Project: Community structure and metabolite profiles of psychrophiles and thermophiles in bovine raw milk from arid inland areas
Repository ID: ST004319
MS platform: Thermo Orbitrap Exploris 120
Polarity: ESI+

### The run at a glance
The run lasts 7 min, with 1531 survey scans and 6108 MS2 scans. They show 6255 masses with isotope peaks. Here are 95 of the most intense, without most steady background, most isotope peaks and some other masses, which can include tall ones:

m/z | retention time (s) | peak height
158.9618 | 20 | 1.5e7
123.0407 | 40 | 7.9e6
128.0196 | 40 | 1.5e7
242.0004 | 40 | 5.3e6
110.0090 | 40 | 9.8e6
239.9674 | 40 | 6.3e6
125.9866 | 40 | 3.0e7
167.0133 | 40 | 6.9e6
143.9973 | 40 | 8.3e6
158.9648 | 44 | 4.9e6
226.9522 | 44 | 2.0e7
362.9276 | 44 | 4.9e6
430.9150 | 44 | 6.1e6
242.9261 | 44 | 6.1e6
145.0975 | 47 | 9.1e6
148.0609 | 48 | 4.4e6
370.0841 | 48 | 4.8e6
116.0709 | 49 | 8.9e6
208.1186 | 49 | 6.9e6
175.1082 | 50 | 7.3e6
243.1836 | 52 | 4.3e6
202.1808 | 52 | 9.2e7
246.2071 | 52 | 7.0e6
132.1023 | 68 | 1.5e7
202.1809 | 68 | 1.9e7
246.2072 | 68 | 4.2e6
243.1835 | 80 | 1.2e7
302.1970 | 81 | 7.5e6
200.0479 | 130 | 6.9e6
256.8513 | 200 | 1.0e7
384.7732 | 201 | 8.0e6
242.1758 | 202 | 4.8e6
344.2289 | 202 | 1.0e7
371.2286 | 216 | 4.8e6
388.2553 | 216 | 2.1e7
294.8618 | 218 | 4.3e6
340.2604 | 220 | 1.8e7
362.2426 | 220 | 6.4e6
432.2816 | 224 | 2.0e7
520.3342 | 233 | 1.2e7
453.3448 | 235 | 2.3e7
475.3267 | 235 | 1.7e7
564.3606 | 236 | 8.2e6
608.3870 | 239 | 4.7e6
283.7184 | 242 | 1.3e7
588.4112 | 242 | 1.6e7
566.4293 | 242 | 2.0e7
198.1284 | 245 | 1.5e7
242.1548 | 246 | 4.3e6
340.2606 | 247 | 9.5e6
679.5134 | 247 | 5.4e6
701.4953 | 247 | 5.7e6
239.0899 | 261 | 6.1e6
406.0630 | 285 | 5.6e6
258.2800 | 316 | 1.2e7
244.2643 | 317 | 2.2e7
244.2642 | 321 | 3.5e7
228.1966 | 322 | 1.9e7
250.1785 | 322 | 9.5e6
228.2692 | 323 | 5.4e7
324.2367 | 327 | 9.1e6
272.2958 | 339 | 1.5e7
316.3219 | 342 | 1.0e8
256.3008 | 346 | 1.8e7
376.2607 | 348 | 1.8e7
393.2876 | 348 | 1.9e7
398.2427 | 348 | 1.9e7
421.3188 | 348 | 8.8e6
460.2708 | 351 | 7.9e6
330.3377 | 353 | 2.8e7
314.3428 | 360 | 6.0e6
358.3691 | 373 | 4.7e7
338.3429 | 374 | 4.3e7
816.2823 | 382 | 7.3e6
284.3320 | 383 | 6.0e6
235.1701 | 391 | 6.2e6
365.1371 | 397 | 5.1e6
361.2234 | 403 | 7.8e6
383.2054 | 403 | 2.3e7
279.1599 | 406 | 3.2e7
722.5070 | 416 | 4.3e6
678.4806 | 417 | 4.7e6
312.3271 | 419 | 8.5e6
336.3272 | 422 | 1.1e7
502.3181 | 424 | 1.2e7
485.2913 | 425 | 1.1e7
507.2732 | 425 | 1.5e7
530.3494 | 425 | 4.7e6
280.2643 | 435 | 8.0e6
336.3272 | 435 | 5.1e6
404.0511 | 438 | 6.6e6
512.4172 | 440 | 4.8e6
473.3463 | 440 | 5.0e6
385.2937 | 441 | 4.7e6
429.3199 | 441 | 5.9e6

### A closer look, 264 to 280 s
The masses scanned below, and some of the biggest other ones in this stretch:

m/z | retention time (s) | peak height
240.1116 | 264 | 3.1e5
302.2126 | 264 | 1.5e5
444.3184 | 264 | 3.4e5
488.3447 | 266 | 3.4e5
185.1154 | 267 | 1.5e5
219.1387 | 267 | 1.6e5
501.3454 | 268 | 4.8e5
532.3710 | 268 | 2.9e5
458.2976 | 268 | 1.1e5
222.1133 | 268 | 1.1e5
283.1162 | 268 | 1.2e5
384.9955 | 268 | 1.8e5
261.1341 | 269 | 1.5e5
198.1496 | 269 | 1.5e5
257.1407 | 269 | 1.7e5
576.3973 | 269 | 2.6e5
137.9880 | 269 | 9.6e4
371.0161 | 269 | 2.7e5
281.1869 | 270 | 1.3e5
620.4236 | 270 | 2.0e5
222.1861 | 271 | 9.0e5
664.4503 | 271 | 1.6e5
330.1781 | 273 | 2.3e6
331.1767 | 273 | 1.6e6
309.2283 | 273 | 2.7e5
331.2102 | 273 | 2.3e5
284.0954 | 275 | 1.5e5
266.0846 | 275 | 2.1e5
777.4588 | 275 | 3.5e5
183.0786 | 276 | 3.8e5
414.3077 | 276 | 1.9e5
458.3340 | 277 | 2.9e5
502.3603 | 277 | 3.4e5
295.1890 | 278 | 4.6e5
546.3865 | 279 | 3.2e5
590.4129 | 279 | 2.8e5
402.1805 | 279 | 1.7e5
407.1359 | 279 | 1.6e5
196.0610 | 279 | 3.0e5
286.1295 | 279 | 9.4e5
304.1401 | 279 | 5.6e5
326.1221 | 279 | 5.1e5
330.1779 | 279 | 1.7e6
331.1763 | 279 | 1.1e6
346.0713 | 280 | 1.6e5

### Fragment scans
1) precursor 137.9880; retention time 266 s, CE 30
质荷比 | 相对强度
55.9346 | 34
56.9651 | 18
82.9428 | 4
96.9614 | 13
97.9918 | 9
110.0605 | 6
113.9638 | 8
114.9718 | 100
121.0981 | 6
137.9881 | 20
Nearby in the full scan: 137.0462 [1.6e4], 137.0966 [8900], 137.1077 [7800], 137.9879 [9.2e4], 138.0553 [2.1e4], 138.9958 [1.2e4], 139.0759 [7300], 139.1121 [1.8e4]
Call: Likely inorganic or metal-containing ion. (p = 0.80)

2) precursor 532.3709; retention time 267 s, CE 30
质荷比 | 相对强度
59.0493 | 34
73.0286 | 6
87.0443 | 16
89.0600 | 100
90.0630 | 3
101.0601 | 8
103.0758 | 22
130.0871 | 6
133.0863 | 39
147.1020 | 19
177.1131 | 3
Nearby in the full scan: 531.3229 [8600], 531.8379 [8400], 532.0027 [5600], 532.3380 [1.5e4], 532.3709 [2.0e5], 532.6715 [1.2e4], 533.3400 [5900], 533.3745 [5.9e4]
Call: C24H54NO11+; most likely C24H50O11 as [M+NH4]+. No structure assigned. (p = 0.90).
Possible structures for C24H50O11 [M+NH4]+ (probability): 0.17 COCCOCCOCCOCCOCCOCCOCCOCCOCCOCCOC(C)C | 0.83 something else
Peak assignments: 147.1020 = C7H15O3+ | 133.0863 = C6H13O3+ | 103.0758 = C5H11O2+ | 101.0601 = C5H9O2+ | 89.0600 = C4H9O2+ | 87.0443 = C4H7O2+ | 73.0286 = C3H5O2+ | 59.0493 = C3H7O+

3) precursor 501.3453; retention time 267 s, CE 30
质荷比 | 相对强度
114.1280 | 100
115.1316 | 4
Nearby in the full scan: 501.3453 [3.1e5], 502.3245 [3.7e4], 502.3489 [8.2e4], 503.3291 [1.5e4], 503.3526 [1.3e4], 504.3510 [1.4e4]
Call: Tentative composition C28H45N4O4+. (p = 0.83).
Possible structures for C28H44N4O4 [M+H]+ (probability): 0.11 Frangulanine, CCC(C)C(C(=O)NC1C(O)=NC(CC(C)C)C(O)=NC=Cc2ccc(cc2)OC1C(C)C)N(C)C | 0.08 franganine, CC(C)CC1NC(=O)C(NC(=O)C(CC(C)C)N(C)C)C(C(C)C)Oc2ccc(cc2)C=CNC1=O | 0.07 Adouetine X, CCC(C)C1N=C(O)C(NC(=O)C(CC(C)C)N(C)C)C(C(C)C)Oc2ccc(cc2)C=CN=C1O | 0.74 something else
Peak assignments: 114.1280 = C7H16N+

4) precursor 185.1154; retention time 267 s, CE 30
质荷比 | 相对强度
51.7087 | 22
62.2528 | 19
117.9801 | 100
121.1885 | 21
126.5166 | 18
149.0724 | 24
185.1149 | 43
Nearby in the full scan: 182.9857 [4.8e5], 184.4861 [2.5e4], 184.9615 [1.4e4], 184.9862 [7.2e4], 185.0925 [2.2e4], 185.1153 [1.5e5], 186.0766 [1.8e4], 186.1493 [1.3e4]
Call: Tentative composition C8H18NaO3+. Another ion of the same compound would help confirm this. Some main peaks are unassigned, so the spectrum may be mixed.

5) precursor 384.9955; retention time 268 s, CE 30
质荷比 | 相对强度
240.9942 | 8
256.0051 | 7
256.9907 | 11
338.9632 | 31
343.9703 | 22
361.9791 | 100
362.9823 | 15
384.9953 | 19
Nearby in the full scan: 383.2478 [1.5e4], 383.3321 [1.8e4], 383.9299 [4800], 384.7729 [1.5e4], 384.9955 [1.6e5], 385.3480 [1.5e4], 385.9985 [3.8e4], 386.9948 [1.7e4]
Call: Likely inorganic or metal-containing ion. (p = 0.65)

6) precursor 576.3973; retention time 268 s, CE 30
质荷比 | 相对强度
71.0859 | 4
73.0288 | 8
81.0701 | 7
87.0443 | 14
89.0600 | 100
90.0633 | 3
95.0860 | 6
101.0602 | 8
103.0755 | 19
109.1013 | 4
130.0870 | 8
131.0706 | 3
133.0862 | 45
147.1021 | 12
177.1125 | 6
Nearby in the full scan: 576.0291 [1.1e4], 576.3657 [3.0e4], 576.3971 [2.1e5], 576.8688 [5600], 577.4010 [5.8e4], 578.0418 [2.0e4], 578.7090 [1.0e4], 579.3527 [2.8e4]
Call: C26H58NO12+; most likely C26H54O12 as [M+NH4]+. No structure assigned. (p = 0.94). Class: Organooxygen compounds.
Possible structures for C26H54O12 [M+NH4]+ (probability): 0.21 COCCOCCOCCOCCOCCOCCOCCOCCOCCOCCOCCOC(C)C | 0.09 CCCOCCOCCOCCOCCOCCOCCOCCOCCOCCOCCOCCOC | 0.04 CCCOCCOCCOCCOCC(COCCOCCOCCOC)OCCOCCOCCOC | 0.66 something else
Peak assignments: 177.1125 = C8H17O4+ | 147.1021 = C7H15O3+ | 133.0862 = C6H13O3+ | 103.0755 = C5H11O2+ | 101.0602 = C5H9O2+ | 95.0860 = C7H11+ | 89.0600 = C4H9O2+ | 87.0443 = C4H7O2+ | 81.0701 = C6H9+ | 73.0288 = C3H5O2+ | 71.0859 = C5H11+

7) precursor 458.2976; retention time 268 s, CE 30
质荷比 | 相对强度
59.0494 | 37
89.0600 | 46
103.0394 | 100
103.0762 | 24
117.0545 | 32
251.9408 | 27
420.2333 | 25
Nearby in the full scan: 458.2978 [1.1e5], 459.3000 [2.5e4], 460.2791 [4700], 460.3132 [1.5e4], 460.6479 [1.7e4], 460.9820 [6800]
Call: C20H44NO10+; most likely C20H40O10 as [M+NH4]+. No structure assigned. (p = 0.96). Class: Carboxylic acids and derivatives.
Possible structures for C20H40O10 [M+NH4]+ (probability): 0.18 COC(=O)COCCOCCOCCOCCOCCOCCOCCOC(C)C | 0.03 CC(C)(C)OC(=O)COCCOCCOCCOCCOCCOCCOCCO | 0.03 COCCOCCOCCOCCOCCOCCOCCOCC(=O)OC(C)C (in silico) | 0.76 something else
Peak assignments: 117.0545 = C5H9O3+ | 103.0762 = C5H11O2+ | 103.0394 = C4H7O3+ | 89.0600 = C4H9O2+ | 59.0494 = C3H7O+

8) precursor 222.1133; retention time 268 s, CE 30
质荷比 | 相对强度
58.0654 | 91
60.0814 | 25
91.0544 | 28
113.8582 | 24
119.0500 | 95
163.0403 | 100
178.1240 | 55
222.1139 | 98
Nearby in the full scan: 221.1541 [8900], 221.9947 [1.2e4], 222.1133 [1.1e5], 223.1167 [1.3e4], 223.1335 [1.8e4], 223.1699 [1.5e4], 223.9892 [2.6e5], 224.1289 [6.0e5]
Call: The ion is C12H16NO3+. (p = 1.00).
Possible structures for C12H16NO3 [M]+ (probability): 0.09 C[N+](C)(C)CC(=O)c1ccc(C(=O)O)cc1 (in silico) | 0.07 C[N+](C)(C)C(C(=O)O)C(=O)c1ccccc1 (in silico) | 0.84 something else
Peak assignments: 222.1139 = precursor | 178.1240 = C11H16NO+ | 163.0403 = C9H7O3+ | 119.0500 = C8H7O+ | 91.0544 = C7H7+ | 60.0814 = C3H10N+ | 58.0654 = C3H8N+

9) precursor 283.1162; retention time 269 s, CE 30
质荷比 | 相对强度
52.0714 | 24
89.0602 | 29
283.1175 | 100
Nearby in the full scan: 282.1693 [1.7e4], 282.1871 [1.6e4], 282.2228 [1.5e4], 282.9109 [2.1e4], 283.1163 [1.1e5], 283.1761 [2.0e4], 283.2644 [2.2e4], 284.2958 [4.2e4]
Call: Tentative composition C12H20NaO6+. Another ion of the same compound would help confirm this. (p = 0.83).
Peak assignments: 283.1175 = precursor | 89.0602 = C4H9O2+

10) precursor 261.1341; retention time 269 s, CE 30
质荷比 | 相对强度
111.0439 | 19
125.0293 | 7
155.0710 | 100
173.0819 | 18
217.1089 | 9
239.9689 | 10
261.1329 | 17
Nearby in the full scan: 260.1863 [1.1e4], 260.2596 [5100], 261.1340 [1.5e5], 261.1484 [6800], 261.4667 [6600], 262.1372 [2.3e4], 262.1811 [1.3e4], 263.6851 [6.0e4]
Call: Probably not a sample metabolite as such: magnesium adduct ion, MgC12H19N3O2+. (p = 0.65)

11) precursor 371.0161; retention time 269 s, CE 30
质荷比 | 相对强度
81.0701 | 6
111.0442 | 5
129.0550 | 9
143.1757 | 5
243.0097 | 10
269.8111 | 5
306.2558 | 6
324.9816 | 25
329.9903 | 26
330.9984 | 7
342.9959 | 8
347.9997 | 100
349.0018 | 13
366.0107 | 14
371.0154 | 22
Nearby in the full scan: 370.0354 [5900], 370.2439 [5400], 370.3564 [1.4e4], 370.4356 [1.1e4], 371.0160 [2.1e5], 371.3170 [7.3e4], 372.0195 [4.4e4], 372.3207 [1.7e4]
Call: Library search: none. No confident formula. By mass alone: 129.0550 C6H9O3+, 111.0442 C6H7O2+, 81.0701 C6H9+.

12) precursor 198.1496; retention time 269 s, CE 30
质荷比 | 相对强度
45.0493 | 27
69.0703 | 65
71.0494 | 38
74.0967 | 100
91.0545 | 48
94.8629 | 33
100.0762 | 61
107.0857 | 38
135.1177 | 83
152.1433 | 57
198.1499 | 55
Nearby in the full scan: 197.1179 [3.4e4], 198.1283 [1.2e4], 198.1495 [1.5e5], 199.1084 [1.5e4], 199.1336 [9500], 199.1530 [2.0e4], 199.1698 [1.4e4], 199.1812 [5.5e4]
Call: The ion is C11H20NO2+. (p = 0.99).
Peak assignments: 198.1499 = precursor | 152.1433 = C10H18N+ | 135.1177 = C10H15+ | 107.0857 = C8H11+ | 100.0762 = C5H10NO+ | 91.0545 = C7H7+ | 74.0967 = C4H12N+ | 71.0494 = C4H7O+ | 69.0703 = C5H9+

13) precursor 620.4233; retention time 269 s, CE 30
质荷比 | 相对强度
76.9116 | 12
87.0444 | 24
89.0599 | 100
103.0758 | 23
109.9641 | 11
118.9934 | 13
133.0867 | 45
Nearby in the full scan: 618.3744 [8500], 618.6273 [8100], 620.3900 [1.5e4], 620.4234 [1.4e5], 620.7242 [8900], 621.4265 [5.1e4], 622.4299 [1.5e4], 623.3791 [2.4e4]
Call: C28H62NO13+; most likely C28H58O13 as [M+NH4]+. No structure assigned. (p = 0.92).
Peak assignments: 133.0867 = C6H13O3+ | 103.0758 = C5H11O2+ | 89.0599 = C4H9O2+ | 87.0444 = C4H7O2+

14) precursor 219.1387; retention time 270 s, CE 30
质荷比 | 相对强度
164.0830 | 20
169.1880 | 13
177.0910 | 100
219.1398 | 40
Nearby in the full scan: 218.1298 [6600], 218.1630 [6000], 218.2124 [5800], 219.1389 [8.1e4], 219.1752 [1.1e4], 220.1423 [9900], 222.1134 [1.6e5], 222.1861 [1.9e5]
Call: The ion is C14H19O2+. (p = 0.93).
Peak assignments: 219.1398 = precursor | 177.0910 = C11H13O2+ | 164.0830 = C10H12O2+•

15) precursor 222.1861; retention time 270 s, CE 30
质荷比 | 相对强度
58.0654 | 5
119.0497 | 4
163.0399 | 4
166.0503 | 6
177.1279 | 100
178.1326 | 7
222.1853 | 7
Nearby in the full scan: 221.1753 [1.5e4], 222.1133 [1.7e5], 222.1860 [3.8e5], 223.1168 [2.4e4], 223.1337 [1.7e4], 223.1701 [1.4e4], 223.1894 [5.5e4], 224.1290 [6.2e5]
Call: The ion is C14H24NO+. (p = 0.99).
Peak assignments: 222.1853 = precursor | 177.1279 = C12H17O+ | 119.0497 = C8H7O+ | 58.0654 = C3H8N+

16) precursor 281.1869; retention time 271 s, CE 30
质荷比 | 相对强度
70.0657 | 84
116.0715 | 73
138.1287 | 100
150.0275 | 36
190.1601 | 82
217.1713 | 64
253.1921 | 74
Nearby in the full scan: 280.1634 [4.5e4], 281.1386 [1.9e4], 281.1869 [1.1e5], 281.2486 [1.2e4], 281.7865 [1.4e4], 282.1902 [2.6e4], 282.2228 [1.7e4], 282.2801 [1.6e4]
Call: Tentative composition C15H25N2O3+. (p = 0.73).
Peak assignments: 253.1921 = C14H25N2O2+ | 217.1713 = C14H21N2+ | 190.1601 = C13H20N+ | 138.1287 = C9H16N+ | 116.0715 = C5H10NO2+ | 70.0657 = C4H8N+

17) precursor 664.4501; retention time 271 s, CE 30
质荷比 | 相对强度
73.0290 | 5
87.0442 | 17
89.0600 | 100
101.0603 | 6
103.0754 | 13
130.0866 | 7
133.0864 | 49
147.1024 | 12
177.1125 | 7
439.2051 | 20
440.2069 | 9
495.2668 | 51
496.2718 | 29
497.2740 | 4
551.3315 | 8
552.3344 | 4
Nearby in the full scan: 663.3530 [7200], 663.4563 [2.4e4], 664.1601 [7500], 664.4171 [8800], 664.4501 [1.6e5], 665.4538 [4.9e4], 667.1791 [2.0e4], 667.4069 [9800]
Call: Tentative composition C30H66NO14+. The call may need more than this one scan. (p = 0.84).
Peak assignments: 177.1125 = C8H17O4+ | 147.1024 = C7H15O3+ | 133.0864 = C6H13O3+ | 103.0754 = C5H11O2+ | 101.0603 = C5H9O2+ | 89.0600 = C4H9O2+ | 87.0442 = C4H7O2+ | 73.0290 = C3H5O2+

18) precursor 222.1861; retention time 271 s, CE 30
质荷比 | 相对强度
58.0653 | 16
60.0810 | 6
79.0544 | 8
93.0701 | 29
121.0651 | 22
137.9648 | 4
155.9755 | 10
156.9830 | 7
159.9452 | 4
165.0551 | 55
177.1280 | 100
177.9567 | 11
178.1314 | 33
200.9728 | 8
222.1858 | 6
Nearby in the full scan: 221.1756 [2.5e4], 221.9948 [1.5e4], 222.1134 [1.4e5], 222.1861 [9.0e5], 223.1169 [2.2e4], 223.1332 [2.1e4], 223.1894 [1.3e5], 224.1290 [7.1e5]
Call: The ion is C14H24NO+. (p = 0.93).
Peak assignments: 222.1858 = precursor | 177.1280 = C12H17O+ | 121.0651 = C8H9O+ | 93.0701 = C7H9+ | 79.0544 = C6H7+ | 60.0810 = C3H10N+ | 58.0653 = C3H8N+

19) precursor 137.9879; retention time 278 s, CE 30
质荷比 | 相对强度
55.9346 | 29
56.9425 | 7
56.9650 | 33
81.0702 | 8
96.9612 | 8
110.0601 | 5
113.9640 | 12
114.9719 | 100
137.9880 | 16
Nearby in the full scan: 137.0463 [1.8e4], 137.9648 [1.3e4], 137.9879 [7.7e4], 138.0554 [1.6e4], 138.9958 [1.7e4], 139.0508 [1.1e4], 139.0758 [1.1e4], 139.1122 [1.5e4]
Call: Likely inorganic or metal-containing ion. (p = 0.80)

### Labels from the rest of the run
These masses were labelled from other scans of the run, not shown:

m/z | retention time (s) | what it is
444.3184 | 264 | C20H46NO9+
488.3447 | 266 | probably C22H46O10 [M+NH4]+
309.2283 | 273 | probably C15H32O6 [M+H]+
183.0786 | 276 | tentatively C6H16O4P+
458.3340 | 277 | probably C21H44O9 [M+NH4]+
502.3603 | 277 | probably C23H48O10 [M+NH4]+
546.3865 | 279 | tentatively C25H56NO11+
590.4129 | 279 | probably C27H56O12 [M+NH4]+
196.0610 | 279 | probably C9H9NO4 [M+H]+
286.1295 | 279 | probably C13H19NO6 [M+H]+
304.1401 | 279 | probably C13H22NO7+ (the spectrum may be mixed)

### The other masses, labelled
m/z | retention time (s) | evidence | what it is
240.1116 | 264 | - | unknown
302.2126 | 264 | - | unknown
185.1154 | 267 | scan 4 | tentatively C8H18NaO3+ (the spectrum may be mixed)
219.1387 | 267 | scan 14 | C14H19O2+
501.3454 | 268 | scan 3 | tentatively C28H45N4O4+
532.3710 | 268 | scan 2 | probably C24H50O11 [M+NH4]+
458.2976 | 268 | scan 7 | probably C20H40O10 [M+NH4]+
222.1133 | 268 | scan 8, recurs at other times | C12H16NO3+ (perhaps background, or a peak's tail)
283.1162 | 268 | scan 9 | tentatively C12H20NaO6+
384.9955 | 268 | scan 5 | probably an inorganic or metal-containing ion
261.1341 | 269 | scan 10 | probably a magnesium adduct ion
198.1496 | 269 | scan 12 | C11H20NO2+
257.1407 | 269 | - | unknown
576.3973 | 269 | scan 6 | probably C26H54O12 [M+NH4]+
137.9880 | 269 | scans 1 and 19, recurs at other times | probably an inorganic or metal-containing ion (perhaps background, or a peak's tail)
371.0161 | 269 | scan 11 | unknown
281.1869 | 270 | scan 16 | tentatively C15H25N2O3+
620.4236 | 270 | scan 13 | probably C28H58O13 [M+NH4]+
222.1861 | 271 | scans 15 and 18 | C14H24NO+
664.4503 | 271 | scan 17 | tentatively C30H66NO14+
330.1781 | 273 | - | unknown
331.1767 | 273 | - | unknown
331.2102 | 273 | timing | probably [M+Na]+ of the molecule that gives 309.2283 (C15H32O6)
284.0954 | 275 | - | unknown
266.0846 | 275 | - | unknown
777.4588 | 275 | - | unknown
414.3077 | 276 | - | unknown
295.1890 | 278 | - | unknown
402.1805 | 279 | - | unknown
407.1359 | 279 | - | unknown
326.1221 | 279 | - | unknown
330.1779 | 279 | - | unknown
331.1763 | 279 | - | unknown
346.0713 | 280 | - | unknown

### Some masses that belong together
- At 273 s, 2 masses probably come from one molecule, C15H32O6: 309.2283 [M+H]+ and 331.2102 [M+Na]+.